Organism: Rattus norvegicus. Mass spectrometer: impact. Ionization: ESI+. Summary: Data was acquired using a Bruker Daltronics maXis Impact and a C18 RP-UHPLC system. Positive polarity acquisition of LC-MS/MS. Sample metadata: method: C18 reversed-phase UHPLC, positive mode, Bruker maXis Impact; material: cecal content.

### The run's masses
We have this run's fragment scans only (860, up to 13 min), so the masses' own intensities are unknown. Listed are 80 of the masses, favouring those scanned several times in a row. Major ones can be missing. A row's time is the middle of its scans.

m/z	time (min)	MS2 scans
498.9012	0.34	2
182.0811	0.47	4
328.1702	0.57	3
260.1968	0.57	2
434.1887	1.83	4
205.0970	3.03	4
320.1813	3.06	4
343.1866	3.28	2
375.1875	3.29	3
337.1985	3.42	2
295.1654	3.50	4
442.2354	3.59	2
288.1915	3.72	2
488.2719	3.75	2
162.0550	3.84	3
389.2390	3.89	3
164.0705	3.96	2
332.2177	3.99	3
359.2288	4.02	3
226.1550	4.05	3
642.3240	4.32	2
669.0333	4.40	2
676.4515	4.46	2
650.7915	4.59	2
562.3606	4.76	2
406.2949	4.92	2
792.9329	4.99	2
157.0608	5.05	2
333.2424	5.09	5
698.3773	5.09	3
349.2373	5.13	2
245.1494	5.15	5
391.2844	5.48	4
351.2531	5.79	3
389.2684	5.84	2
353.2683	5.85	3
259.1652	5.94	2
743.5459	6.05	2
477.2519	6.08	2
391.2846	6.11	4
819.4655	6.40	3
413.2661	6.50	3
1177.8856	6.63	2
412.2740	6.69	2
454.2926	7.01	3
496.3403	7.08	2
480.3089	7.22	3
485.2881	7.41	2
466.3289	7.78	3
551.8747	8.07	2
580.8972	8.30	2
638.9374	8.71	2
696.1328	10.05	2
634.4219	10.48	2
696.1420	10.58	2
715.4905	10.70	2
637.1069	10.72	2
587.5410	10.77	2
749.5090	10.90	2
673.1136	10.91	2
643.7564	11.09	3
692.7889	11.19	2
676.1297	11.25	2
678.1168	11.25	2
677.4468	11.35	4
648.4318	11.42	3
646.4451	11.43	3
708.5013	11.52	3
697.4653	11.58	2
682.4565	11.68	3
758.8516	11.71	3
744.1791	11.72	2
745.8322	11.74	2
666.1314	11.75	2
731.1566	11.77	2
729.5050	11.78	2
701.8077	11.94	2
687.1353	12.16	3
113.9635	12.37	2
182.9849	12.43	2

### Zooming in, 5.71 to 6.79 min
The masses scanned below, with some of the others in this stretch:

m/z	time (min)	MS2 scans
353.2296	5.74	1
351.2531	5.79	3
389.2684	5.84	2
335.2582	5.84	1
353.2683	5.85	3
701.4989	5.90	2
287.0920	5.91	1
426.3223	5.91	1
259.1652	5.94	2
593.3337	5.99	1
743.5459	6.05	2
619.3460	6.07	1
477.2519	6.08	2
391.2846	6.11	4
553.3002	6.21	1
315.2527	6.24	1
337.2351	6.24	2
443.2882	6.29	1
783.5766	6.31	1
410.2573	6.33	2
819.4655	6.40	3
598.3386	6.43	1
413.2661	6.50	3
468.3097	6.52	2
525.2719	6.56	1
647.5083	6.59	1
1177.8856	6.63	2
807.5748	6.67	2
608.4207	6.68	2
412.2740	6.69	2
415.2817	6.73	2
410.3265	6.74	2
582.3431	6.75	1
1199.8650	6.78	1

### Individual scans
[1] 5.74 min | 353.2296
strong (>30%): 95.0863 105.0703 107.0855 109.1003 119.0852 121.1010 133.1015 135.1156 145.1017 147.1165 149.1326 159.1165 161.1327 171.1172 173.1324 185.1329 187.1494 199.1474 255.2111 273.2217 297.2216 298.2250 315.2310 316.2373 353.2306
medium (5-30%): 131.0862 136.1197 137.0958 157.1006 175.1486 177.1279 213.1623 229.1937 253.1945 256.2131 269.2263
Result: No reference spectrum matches. No confident formula. Low-mass fragments fit 173.1324 C13H17+, 171.1172 C13H15+, 161.1327 C12H17+, 159.1165 C12H15+, 157.1006 C12H13+, 149.1326 C11H17+, 147.1165 C11H15+, 145.1017 C11H13+, 137.0958 C9H13O+, 133.1015 C10H13+, 121.1010 C9H13+, 119.0852 C9H11+, 107.0855 C8H11+, 105.0703 C8H9+.

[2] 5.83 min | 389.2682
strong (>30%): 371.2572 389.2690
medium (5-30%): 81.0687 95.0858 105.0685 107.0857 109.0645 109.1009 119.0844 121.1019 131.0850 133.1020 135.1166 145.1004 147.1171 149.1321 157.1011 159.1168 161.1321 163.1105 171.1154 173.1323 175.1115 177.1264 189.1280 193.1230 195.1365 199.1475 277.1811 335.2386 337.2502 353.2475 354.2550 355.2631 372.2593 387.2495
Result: Ion formula C24H37O4+; adduct and structure open.
Possible structures for C24H36O4 [M+H]+ (probability):
- 0.06 3beta-Hydroxy-7-oxochol-5-en-24-oic Acid, CC(CCC(=O)O)C1CCC2C3C(=O)C=C4CC(O)CCC4(C)C3CCC12C
- 0.05 3,6-Diketocholanic acid, CC(CCC(=O)O)C1CCC2C3CC(=O)C4CC(=O)CCC4(C)C3CCC12C
- 0.04 3beta-Hydroxy-11-oxo-5beta-chol-8-en-24-oic Acid, CC(CCC(=O)O)C1CCC2C3=C(C(=O)CC21C)C1(C)CCC(O)CC1CC3
- 0.85 not listed
Assigned peaks:
- 389.2690 = C24H37O4+ precursor
- 371.2572 = C24H35O3+ loss of H2O
- 354.2550 = C24H34O2+•
- 353.2475 = C24H33O2+ loss of 2 H2O
- 199.1475 = C15H19+
- 193.1230 = C12H17O2+
- 189.1280 = C13H17O+
- 177.1264 = C12H17O+
- 175.1115 = C12H15O+
- 173.1323 = C13H17+
- 161.1321 = C12H17+
- 159.1168 = C12H15+
- 157.1011 = C12H13+
- 149.1321 = C11H17+
- 147.1171 = C11H15+
- 145.1004 = C11H13+
- 135.1166 = C10H15+
- 133.1020 = C10H13+
- 131.0850 = C10H11+
- 121.1019 = C9H13+
- 109.1009 = C8H13+
- 109.0645 = C7H9O+
- 107.0857 = C8H11+
- 95.0858 = C7H11+

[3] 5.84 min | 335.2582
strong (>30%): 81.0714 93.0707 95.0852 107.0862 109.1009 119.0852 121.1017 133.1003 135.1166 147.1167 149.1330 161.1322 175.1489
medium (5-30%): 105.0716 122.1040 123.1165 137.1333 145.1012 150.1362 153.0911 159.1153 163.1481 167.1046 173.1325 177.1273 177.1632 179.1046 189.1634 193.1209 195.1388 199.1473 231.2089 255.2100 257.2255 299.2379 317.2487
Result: Ion formula C21H35O3+; adduct and structure open.
Assigned peaks:
- 299.2379 = C21H31O+ loss of 2 H2O
- 257.2255 = C19H29+ loss of C2H6O3
- 255.2100 = C19H27+
- 195.1388 = C12H19O2+
- 189.1634 = C14H21+
- 177.1632 = C13H21+
- 177.1273 = C12H17O+
- 175.1489 = C13H19+
- 173.1325 = C13H17+
- 163.1481 = C12H19+
- 161.1322 = C12H17+
- 153.0911 = C9H13O2+
- 149.1330 = C11H17+
- 147.1167 = C11H15+
- 145.1012 = C11H13+
- 137.1333 = C10H17+
- 135.1166 = C10H15+
- 133.1003 = C10H13+
- 123.1165 = C9H15+
- 121.1017 = C9H13+
- 119.0852 = C9H11+
- 109.1009 = C8H13+
- 107.0862 = C8H11+
- 95.0852 = C7H11+
- 93.0707 = C7H9+

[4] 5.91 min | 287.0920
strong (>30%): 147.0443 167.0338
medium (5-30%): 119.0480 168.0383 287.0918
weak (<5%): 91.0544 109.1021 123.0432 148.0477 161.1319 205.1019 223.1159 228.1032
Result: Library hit: Sakuranetin; C16H14O5; [M+H]+; COc1cc(O)c2c(c1)OC(c1ccc(O)cc1)CC2=O. Regioisomers cannot be ruled out by MS2.
Assigned peaks:
- 287.0918 = C16H15O5+ precursor
- 167.0338 = C8H7O4+
- 147.0443 = C9H7O2+
- 123.0432 = C7H7O2+
- 91.0544 = C7H7+ benzyl/tropylium

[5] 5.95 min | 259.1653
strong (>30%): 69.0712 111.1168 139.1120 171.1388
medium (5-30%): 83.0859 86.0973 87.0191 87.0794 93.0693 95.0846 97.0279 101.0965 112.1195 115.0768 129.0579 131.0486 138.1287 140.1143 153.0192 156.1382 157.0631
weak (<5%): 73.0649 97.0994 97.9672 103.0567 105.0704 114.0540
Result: Best ion formula, uncertain: C12H23N2O4+.
Assigned peaks:
- 171.1388 = C10H19O2+ loss of C2H4N2O2
- 156.1382 = C9H18NO+
- 139.1120 = C9H15O+
- 138.1287 = C9H16N+
- 131.0486 = C9H7O+
- 114.0540 = C5H8NO2+
- 111.1168 = C8H15+
- 105.0704 = C8H9+
- 101.0965 = C6H13O+
- 97.0279 = C5H5O2+
- 95.0846 = C7H11+
- 93.0693 = C7H9+
- 87.0191 = C2H3N2O2+
- 86.0973 = C5H12N+
- 83.0859 = C6H11+
- 73.0649 = C4H9O+

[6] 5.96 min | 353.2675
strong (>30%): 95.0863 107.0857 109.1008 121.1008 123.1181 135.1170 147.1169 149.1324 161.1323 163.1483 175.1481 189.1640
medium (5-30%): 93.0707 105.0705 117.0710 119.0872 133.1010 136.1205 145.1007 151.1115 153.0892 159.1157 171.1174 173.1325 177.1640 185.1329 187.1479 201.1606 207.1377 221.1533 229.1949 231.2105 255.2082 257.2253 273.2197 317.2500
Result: C21H37O4+; most likely C21H36O4 as [M+H]+. No structure assigned.
Assigned peaks:
- 231.2105 = C17H27+
- 221.1533 = C14H21O2+
- 207.1377 = C13H19O2+
- 189.1640 = C14H21+
- 187.1479 = C14H19+
- 185.1329 = C14H17+
- 177.1640 = C13H21+
- 175.1481 = C13H19+
- 173.1325 = C13H17+
- 171.1174 = C13H15+
- 163.1483 = C12H19+
- 161.1323 = C12H17+
- 151.1115 = C10H15O+
- 149.1324 = C11H17+
- 147.1169 = C11H15+
- 145.1007 = C11H13+
- 135.1170 = C10H15+
- 133.1010 = C10H13+
- 121.1008 = C9H13+
- 109.1008 = C8H13+
- 107.0857 = C8H11+
- 105.0705 = C8H9+
- 95.0863 = C7H11+
- 93.0707 = C7H9+

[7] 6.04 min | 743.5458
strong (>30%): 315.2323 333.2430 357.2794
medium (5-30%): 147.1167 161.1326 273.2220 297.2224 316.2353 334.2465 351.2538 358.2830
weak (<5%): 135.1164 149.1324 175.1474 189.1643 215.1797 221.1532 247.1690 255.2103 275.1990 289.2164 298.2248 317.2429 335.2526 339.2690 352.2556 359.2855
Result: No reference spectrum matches. No confident formula. Low-mass fragments fit 161.1326 C12H17+, 147.1167 C11H15+.

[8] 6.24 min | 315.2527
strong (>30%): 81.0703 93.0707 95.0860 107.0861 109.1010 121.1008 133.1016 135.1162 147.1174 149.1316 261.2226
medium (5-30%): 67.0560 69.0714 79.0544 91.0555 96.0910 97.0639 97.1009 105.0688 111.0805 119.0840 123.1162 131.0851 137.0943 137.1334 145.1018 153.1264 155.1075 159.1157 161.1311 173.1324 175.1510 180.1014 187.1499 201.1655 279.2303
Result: C18H35O4+; most likely C18H34O4 as [M+H]+. No structure assigned.
Possible structures for C18H34O4 [M+H]+ (probability):
- 0.11 18-hydroxy-(9,10)-epoxy-octadecanoate, O=C(O)CCCCCCCC1OC1CCCCCCCCO
- 0.89 not listed
Assigned peaks:
- 173.1324 = C13H17+
- 155.1075 = C9H15O2+
- 153.1264 = C10H17O+
- 149.1316 = C11H17+
- 147.1174 = C11H15+
- 145.1018 = C11H13+
- 137.1334 = C10H17+
- 135.1162 = C10H15+
- 133.1016 = C10H13+
- 131.0851 = C10H11+
- 123.1162 = C9H15+
- 121.1008 = C9H13+
- 111.0805 = C7H11O+
- 109.1010 = C8H13+
- 107.0861 = C8H11+
- 97.1009 = C7H13+
- 97.0639 = C6H9O+
- 95.0860 = C7H11+
- 93.0707 = C7H9+
- 81.0703 = C6H9+
- 79.0544 = C6H7+

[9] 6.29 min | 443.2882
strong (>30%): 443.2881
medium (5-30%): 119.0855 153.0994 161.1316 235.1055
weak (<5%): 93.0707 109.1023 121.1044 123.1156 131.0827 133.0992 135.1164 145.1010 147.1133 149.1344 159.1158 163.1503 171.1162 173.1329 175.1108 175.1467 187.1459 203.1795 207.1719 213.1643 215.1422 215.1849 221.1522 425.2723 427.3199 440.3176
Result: Best ion formula, uncertain: C24H40N2NaO4+.
Assigned peaks:
- 443.2881 = C24H40N2NaO4+ precursor
- 235.1055 = C10H16N2NaO3+
- 215.1422 = C15H19O+
- 213.1643 = C16H21+
- 207.1719 = C12H24NaO+
- 203.1795 = C15H23+
- 175.1108 = C12H15O+
- 173.1329 = C13H17+
- 171.1162 = C13H15+
- 161.1316 = C12H17+
- 153.0994 = C6H14N2NaO+
- 147.1133 = C6H15N2O2+
- 145.1010 = C11H13+
- 135.1164 = C10H15+
- 119.0855 = C9H11+
- 93.0707 = C7H9+

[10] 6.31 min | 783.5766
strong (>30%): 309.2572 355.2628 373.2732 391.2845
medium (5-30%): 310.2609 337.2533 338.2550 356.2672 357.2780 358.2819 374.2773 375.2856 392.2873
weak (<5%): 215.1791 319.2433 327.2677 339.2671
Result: [M+H]+ of C48H78O8; a weak lead is CC(CCC(=O)O)C1CCC2C3C(O)CC4CC(OC(=O)CCC(C)C5CCC6C7C(O)CC8CC(O)CCC8(C)C7CC(O)C56C)CCC4(C)C3CCC12C or something close to it. This scan alone may not settle the call.
Possible structures for C48H78O8 [M+H]+ (probability):
- 0.27 CC(CCC(=O)O)C1CCC2C3C(O)CC4CC(OC(=O)CCC(C)C5CCC6C7C(O)CC8CC(O)CCC8(C)C7CC(O)C56C)CCC4(C)C3CCC12C
- 0.07 CC(CCC(=O)OC1CCC2(C)C(C1)CC(O)C1C2CC(O)C2(C)C(C(C)CCC(=O)O)CCC12)C1CCC2C3CCC4CC(O)CCC4(C)C3CC(O)C12C
- 0.05 CC(CCC(=O)OC1CCC2(C)C(C1)CC(O)C1C2CC(O)C2(C)C(C(C)CCC(=O)O)CCC12)C1CCC2C3C(O)CC4CC(O)CCC4(C)C3CCC12C
- 0.61 not listed
Assigned peaks:
- 391.2845 = C24H39O4+
- 373.2732 = C24H37O3+
- 357.2780 = C24H37O2+
- 355.2628 = C24H35O2+
- 337.2533 = C24H33O+
- 309.2572 = C23H33+

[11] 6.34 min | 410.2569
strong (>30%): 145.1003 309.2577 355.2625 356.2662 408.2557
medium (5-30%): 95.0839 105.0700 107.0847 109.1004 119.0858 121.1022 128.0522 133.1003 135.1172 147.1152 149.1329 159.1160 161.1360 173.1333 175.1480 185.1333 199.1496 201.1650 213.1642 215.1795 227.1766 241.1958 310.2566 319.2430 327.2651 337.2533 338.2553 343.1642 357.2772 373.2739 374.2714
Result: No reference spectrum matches. No confident formula. Low-mass fragments fit 149.1329 C11H17+, 135.1172 C10H15+, 119.0858 C9H11+, 105.0700 C8H9+.

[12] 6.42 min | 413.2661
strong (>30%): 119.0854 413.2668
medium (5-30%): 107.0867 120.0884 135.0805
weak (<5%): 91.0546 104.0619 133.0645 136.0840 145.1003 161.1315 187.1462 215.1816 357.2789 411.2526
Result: [M+Na]+ of C24H38O4; a weak lead is 7alpha-hydroxy-3-oxo-5beta-cholan-24-oate, CC(CCC(=O)O)C1CCC2C3C(O)CC4CC(=O)CCC4(C)C3CCC12C or something close to it.
Possible structures for C24H38O4 [M+Na]+ (probability):
- 0.26 7alpha-hydroxy-3-oxo-5beta-cholan-24-oate, CC(CCC(=O)O)C1CCC2C3C(O)CC4CC(=O)CCC4(C)C3CCC12C
- 0.17 CC(CCC(=O)O)C1CCC2C3CC(=O)C4CC(O)CCC4(C)C3CCC12C
- 0.13 Apocholic acid, CC(CCC(=O)O)C1CCC2=C3CCC4CC(O)CCC4(C)C3CC(O)C21C
- 0.07 3beta-Hydroxy-11-oxo-5beta-cholan-24-oic Acid, CC(CCC(=O)O)C1CCC2C3CCC4CC(O)CCC4(C)C3C(=O)CC12C
- 0.37 not listed
Assigned peaks:
- 413.2668 = C24H38NaO4+ precursor
- 135.0805 = C9H11O+
- 133.0645 = C9H9O+
- 119.0854 = C9H11+

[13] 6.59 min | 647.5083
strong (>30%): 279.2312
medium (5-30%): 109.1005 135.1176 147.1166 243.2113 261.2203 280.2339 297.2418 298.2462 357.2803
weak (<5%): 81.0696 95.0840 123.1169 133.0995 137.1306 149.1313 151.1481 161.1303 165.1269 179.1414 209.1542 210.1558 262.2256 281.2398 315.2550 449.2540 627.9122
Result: Best ion formula, uncertain: C36H71O9+.
Assigned peaks:
- 297.2418 = C18H33O3+
- 279.2312 = C18H31O2+
- 261.2203 = C18H29O+
- 243.2113 = C18H27+
- 165.1269 = C11H17O+
- 147.1166 = C11H15+
- 135.1176 = C10H15+
- 109.1005 = C8H13+
- 81.0696 = C6H9+

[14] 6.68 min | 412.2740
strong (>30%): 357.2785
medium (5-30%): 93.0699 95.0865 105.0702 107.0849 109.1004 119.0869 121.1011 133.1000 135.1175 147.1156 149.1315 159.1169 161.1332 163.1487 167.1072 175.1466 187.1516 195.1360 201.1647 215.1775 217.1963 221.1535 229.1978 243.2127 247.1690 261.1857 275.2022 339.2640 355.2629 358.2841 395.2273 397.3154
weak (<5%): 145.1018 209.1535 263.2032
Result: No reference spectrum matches. No confident formula. Low-mass fragments fit 167.1072 C10H15O2+, 163.1487 C12H19+, 159.1169 C12H15+, 121.1011 C9H13+, 107.0849 C8H11+, 105.0702 C8H9+, 93.0699 C7H9+.

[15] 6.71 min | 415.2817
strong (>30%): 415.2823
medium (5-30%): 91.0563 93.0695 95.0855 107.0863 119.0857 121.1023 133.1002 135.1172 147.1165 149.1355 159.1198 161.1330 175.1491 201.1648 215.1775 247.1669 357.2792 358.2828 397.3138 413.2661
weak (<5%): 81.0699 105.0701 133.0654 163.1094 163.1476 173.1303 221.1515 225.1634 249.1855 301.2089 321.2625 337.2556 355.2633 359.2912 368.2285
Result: Formula C24H40O4, ion [M+Na]+. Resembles ChenoDeoxyCholic acid (CC(CCC(=O)O)C1CCC2C3C(O)CC4CC(O)CCC4(C)C3CCC12C) but not peak for peak; possibly an isomer. Alternative with the same formula: CC(CCC(=O)O)C1CCC2C3CCC4C(O)C(O)CCC4(C)C3CCC12C.
Assigned peaks:
- 415.2823 = C24H40NaO4+ precursor
- 357.2792 = C24H37O2+
- 249.1855 = C16H25O2+
- 247.1669 = C14H24NaO2+
- 221.1515 = C12H22NaO2+
- 163.1476 = C12H19+
- 161.1330 = C12H17+
- 147.1165 = C11H15+
- 135.1172 = C10H15+
- 133.1002 = C10H13+
- 119.0857 = C9H11+
- 107.0863 = C8H11+
- 105.0701 = C8H9+
- 95.0855 = C7H11+

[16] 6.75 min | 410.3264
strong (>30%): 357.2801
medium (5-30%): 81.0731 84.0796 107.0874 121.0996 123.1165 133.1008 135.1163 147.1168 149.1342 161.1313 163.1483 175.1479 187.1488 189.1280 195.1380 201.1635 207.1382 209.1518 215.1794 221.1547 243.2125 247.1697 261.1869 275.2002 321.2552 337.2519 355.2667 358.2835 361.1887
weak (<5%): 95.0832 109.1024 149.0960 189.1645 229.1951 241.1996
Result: Comes out with scan 15, and the two masses fit one molecule, C24H40O4, as [M+Na]+ there and [M+NH4]+ here. So this ion is probably C24H44NO4+.

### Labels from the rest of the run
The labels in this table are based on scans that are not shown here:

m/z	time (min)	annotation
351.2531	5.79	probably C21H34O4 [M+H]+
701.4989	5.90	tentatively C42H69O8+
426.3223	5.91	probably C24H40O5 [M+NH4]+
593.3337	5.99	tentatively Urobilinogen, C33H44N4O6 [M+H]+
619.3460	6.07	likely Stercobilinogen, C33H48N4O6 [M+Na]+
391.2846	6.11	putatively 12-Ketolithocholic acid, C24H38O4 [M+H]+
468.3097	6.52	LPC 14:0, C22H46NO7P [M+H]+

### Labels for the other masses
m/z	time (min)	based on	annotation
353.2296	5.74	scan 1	unlabelled
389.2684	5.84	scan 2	C24H37O4+
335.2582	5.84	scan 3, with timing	probably [M+H-H2O]+ of the molecule that gives 353.2683 (C21H36O4)
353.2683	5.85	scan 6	probably C21H36O4 [M+H]+
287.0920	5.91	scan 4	putatively Sakuranetin, C16H14O5 [M+H]+
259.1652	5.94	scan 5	tentatively C12H23N2O4+
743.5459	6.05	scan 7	unlabelled
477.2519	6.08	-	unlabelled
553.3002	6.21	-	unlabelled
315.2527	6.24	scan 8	probably C18H34O4 [M+H]+
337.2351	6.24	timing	probably [M+Na]+ of the molecule that gives 315.2527 (C18H34O4)
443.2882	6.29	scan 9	tentatively C24H40N2NaO4+
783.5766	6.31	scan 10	tentatively CC(CCC(=O)O)C1CCC2C3C(O)CC4CC(OC(=O)CCC(C)C5CCC6C7C(O)CC8CC(O)CCC8(C)C7CC(O)C56C)CCC4(C)C3CCC12C or an isomer, C48H78O8 [M+H]+
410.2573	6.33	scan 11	unlabelled
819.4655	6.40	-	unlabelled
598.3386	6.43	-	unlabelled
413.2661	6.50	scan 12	tentatively 7alpha-hydroxy-3-oxo-5beta-cholan-24-oate or an isomer, C24H38O4 [M+Na]+
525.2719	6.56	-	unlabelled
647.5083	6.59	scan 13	tentatively C36H71O9+
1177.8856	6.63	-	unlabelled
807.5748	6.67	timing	probably [2M+Na]+ of the molecule that gives 415.2817 (tentatively ChenoDeoxyCholic acid or an isomer)
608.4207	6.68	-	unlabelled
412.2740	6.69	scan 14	unlabelled
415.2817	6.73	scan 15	tentatively ChenoDeoxyCholic acid or an isomer, C24H40O4 [M+Na]+
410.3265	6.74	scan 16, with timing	probably [M+NH4]+ of the molecule that gives 415.2817 (tentatively ChenoDeoxyCholic acid or an isomer)
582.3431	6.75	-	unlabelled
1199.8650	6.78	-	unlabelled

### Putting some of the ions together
- At 5.85 min, 2 masses probably come from one molecule, C21H36O4: 353.2683 [M+H]+ and 335.2582 [M+H-H2O]+.
- At 6.24 min, 2 masses probably come from one molecule, C18H34O4: 315.2527 [M+H]+ and 337.2351 [M+Na]+.
- At 6.73 min, 3 masses probably come from one molecule, tentatively ChenoDeoxyCholic acid or an isomer (C24H40O4): 415.2817 [M+Na]+, 410.3265 [M+NH4]+ and 807.5748 [2M+Na]+.